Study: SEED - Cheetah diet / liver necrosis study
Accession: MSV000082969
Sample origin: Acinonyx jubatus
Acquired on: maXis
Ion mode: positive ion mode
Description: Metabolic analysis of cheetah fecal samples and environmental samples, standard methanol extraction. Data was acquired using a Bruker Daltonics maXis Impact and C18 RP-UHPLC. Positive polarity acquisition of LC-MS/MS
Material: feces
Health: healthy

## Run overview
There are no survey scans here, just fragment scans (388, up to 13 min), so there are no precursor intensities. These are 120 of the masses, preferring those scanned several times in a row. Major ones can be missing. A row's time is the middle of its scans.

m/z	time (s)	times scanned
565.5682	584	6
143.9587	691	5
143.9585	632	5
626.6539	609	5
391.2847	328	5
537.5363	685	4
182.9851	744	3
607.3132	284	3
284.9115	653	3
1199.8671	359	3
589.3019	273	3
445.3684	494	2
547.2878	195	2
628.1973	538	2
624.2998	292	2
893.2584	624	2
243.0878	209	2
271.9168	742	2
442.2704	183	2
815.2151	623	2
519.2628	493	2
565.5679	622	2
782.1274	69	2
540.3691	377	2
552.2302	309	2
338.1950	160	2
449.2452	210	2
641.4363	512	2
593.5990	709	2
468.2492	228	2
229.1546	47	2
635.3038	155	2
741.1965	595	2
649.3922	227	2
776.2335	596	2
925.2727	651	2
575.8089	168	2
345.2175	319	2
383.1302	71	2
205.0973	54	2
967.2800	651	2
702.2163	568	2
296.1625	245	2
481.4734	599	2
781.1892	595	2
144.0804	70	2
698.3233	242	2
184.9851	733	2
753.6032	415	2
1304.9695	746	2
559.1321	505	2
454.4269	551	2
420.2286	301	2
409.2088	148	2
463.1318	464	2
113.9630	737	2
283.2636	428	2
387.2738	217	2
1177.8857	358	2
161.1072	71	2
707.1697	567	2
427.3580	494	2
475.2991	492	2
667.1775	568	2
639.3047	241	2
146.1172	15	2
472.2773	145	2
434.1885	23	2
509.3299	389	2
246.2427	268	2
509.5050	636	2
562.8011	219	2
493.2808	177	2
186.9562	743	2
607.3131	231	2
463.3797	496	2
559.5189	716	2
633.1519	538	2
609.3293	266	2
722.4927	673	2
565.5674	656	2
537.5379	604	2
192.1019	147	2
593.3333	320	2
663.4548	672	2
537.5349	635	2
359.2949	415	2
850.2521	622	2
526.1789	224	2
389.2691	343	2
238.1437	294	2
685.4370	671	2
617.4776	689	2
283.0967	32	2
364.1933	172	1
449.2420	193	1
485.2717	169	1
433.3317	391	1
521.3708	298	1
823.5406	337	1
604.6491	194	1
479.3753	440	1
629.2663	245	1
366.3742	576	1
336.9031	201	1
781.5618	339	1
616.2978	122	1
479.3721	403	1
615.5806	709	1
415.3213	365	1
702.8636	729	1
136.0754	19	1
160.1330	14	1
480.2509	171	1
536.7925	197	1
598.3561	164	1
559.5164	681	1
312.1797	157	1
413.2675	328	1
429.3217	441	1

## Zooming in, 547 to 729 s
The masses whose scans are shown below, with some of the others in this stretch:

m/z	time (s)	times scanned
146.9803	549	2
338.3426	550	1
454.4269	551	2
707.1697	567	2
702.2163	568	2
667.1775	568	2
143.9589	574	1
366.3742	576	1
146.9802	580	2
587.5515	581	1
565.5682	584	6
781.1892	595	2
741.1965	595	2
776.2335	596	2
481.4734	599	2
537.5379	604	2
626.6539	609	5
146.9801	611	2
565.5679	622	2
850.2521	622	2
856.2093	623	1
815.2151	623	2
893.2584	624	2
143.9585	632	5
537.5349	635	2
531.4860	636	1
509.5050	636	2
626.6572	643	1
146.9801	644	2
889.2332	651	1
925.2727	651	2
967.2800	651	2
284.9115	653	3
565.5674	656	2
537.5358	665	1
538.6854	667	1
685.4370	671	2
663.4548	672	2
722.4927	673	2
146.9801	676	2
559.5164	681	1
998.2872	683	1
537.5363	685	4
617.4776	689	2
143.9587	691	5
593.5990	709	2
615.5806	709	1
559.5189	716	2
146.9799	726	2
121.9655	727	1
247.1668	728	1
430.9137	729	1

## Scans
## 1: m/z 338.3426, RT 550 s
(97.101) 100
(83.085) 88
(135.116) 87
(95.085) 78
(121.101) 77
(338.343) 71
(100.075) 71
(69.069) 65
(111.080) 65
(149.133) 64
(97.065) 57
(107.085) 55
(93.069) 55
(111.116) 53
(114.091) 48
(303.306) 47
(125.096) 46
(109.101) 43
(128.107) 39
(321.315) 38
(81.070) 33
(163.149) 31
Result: Ion C22H44NO+, likely [M+H]+ of C22H43NO; structure open.
Assigned peaks: 338.343 = precursor; 321.315 = C22H41O+; 149.133 = C11H17+; 135.116 = C10H15+; 128.107 = C7H14NO+; 125.096 = C8H13O+; 121.101 = C9H13+; 114.091 = C6H12NO+; 111.116 = C8H15+; 111.080 = C7H11O+; 109.101 = C8H13+; 107.085 = C8H11+; 100.075 = C5H10NO+; 97.101 = C7H13+; 97.065 = C6H9O+; 95.085 = C7H11+; 93.069 = C7H9+; 83.085 = C6H11+; 81.070 = C6H9+; 69.069 = C5H9+

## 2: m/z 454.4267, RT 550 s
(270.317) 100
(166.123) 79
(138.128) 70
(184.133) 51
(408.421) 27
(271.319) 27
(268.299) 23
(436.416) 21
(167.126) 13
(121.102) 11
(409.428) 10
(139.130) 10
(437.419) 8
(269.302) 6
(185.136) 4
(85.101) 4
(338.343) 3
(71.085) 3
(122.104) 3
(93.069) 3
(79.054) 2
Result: Ion formula C28H56NO3+; adduct and structure open. Likely class: Fatty Acyls.
Assigned peaks: 268.299 = C18H38N+; 184.133 = C10H18NO2+; 166.123 = C10H16NO+; 138.128 = C9H16N+; 121.102 = C9H13+; 85.101 = C6H13+

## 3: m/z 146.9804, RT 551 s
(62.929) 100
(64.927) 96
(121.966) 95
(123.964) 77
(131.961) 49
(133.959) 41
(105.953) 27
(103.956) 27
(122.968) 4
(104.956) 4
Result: Likely inorganic or metal-containing ion.

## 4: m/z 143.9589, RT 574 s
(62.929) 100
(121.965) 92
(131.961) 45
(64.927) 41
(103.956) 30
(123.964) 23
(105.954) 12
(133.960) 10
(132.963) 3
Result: Likely inorganic or metal-containing ion.

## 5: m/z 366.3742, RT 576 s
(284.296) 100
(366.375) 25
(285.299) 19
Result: Ion formula C24H48NO+; adduct and structure open. This scan alone may not settle the call.

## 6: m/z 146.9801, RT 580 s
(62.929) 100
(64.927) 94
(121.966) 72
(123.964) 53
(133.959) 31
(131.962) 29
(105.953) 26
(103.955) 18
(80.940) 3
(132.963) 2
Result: Likely inorganic or metal-containing ion.

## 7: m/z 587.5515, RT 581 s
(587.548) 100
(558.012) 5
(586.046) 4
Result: Ion formula probably C36H72N2NaO2+. Another ion of the same compound would help confirm this.

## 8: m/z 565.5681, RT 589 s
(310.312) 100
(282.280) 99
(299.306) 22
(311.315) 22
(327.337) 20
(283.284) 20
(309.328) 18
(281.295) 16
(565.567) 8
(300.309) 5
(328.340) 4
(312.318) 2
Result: Ion formula probably C36H73N2O2+. This spectrum alone may not be enough to confirm it.

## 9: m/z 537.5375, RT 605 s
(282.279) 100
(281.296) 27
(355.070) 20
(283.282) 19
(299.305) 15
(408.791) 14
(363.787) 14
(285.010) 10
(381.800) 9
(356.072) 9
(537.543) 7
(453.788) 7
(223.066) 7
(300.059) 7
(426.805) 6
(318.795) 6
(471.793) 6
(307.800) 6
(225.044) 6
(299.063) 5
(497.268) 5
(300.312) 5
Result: Ion formula probably C34H69N2O2+. This scan alone may not settle the call.
Possible structures for C34H68N2O2 [M+H]+ (probability): 0.35 N-[2-(hexadecanoylamino)ethyl]hexadecanamide, CCCCCCCCCCCCCCCC(=O)NCCNC(=O)CCCCCCCCCCCCCCC; 0.04 2-hexyl-N-[2-(2-hexyldecanoylamino)ethyl]decanamide, CCCCCCCCC(CCCCCC)C(=O)NCCNC(=O)C(CCCCCC)CCCCCCCC; 0.61 other
Assigned peaks: 299.305 = C18H39N2O+; 282.279 = C18H36NO+

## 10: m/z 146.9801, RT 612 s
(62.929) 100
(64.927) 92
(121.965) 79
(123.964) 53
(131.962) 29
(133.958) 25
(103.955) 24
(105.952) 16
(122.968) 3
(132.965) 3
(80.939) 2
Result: Likely inorganic or metal-containing ion.

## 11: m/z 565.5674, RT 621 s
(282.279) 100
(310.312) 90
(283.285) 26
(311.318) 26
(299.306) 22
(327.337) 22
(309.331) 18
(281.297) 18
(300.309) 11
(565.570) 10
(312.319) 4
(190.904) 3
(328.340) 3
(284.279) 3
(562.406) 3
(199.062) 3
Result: Ion formula probably C36H73N2O2+. This spectrum alone may not be enough to confirm it.

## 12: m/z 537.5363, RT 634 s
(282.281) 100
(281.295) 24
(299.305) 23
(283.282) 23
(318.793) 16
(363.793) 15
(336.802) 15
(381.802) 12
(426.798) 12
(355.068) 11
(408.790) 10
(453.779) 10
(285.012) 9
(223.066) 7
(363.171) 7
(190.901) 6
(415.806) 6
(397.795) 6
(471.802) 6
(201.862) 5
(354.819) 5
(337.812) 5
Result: Ion formula C34H69N2O2+; adduct and structure open.

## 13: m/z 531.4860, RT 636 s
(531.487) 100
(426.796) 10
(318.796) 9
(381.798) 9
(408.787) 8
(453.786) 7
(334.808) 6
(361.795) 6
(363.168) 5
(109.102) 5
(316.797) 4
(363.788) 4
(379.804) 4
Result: Ion formula C32H64N2NaO2+; adduct and structure open. Another ion of the same compound would help confirm this.

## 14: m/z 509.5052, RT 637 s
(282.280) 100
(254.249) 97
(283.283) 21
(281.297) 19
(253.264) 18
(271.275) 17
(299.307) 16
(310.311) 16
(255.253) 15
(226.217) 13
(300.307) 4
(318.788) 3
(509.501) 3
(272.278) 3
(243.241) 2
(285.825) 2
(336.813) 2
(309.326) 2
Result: Ion formula probably C32H65N2O2+. This scan alone may not settle the call.

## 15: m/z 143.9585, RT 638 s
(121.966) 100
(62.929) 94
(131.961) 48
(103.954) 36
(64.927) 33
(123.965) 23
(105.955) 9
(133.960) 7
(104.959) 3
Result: Likely inorganic or metal-containing ion.

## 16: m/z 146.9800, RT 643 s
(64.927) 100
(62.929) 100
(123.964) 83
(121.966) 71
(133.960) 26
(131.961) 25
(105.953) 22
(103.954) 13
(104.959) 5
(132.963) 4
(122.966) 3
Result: Likely inorganic or metal-containing ion.

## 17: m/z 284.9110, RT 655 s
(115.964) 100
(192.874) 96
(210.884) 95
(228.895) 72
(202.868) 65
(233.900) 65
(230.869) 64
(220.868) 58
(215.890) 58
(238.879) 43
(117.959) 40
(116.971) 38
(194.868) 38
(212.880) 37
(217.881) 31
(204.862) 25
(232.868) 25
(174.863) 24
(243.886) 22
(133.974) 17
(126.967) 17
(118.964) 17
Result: Likely inorganic or metal-containing ion.

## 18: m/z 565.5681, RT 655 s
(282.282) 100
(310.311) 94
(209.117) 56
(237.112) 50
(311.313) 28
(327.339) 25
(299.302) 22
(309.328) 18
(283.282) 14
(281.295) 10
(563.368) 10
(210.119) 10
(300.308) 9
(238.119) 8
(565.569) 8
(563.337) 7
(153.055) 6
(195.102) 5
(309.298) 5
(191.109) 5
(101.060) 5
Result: Ion formula C36H73N2O2+; adduct and structure open. This scan alone may not settle the call.

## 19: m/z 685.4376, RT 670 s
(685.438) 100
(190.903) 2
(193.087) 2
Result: Likely siloxane background ion. This scan alone may not settle the call.

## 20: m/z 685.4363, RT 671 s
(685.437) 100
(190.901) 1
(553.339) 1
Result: Likely siloxane background ion. This scan alone may not settle the call.

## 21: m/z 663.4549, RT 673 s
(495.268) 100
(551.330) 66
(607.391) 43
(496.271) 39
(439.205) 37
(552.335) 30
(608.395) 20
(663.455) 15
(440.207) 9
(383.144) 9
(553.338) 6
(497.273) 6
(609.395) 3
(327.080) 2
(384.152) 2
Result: Ion formula C42H64O4P+; adduct and structure open.

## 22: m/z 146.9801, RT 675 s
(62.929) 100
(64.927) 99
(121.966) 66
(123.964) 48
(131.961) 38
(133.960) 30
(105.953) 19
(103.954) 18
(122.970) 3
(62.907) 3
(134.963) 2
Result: Likely inorganic or metal-containing ion.

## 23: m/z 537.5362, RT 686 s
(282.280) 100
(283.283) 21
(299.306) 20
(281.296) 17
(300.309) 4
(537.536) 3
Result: Ion formula probably C34H69N2O2+. This scan alone may not settle the call.

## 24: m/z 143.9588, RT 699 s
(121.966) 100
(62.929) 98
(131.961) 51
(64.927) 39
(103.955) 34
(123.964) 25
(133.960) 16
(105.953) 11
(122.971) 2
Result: Likely inorganic or metal-containing ion.

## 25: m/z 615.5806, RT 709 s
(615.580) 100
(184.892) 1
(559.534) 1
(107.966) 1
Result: Likely inorganic or metal-containing ion. This scan alone may not settle the call.

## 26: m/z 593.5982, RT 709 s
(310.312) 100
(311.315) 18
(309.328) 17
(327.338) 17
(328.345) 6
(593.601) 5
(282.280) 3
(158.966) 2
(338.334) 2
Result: Ion formula probably C38H77N2O2+. This spectrum alone may not be enough to confirm it.

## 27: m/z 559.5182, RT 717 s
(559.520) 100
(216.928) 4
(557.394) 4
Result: Likely inorganic or metal-containing ion. This scan alone may not settle the call.

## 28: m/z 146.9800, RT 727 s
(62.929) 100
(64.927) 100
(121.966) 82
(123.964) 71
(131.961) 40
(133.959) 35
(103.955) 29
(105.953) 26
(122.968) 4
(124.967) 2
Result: Likely inorganic or metal-containing ion.

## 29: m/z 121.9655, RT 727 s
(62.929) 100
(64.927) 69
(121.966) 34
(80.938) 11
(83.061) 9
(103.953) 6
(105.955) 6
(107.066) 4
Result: Likely inorganic or metal-containing ion.

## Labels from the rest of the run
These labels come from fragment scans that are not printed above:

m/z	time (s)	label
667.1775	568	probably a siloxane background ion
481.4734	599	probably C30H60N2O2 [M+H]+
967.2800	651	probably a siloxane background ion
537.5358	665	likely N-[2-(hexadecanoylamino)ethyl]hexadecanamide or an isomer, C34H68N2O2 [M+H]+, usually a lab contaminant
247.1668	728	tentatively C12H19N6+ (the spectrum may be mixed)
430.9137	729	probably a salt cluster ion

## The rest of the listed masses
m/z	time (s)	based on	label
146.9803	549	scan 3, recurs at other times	probably an inorganic or metal-containing ion (perhaps background, or a peak's tail)
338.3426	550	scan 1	probably C22H43NO [M+H]+
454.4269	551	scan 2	C28H56NO3+
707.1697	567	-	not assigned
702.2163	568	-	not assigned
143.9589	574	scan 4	probably an inorganic or metal-containing ion
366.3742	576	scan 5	probably C24H48NO+
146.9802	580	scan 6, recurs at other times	probably an inorganic or metal-containing ion (perhaps background, or a peak's tail)
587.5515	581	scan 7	tentatively C36H72N2NaO2+
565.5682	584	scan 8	tentatively C36H73N2O2+
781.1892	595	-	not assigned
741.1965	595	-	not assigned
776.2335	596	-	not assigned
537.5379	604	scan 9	tentatively C34H69N2O2+
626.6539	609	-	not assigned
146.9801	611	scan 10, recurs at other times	probably an inorganic or metal-containing ion (perhaps background, or a peak's tail)
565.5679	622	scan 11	tentatively C36H73N2O2+
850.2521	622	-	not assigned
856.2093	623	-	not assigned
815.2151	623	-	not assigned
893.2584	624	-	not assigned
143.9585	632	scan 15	probably an inorganic or metal-containing ion
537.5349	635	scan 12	probably C34H69N2O2+
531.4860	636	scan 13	probably C32H64N2NaO2+
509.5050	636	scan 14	tentatively C32H65N2O2+
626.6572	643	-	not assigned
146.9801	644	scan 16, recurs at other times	probably an inorganic or metal-containing ion (perhaps background, or a peak's tail)
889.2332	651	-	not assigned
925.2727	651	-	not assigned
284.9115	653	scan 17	probably an inorganic or metal-containing ion
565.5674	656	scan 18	probably C36H73N2O2+
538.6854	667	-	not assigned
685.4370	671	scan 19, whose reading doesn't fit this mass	not assigned
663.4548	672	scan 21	probably C42H64O4P+
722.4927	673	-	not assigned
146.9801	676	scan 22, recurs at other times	probably an inorganic or metal-containing ion (perhaps background, or a peak's tail)
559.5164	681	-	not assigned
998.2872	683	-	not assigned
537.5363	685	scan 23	tentatively C34H69N2O2+
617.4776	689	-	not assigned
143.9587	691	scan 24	probably an inorganic or metal-containing ion
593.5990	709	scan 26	tentatively C38H77N2O2+
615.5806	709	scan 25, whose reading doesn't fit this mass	not assigned
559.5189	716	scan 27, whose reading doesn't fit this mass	not assigned
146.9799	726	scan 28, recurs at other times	probably an inorganic or metal-containing ion (perhaps background, or a peak's tail)
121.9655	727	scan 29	probably an inorganic or metal-containing ion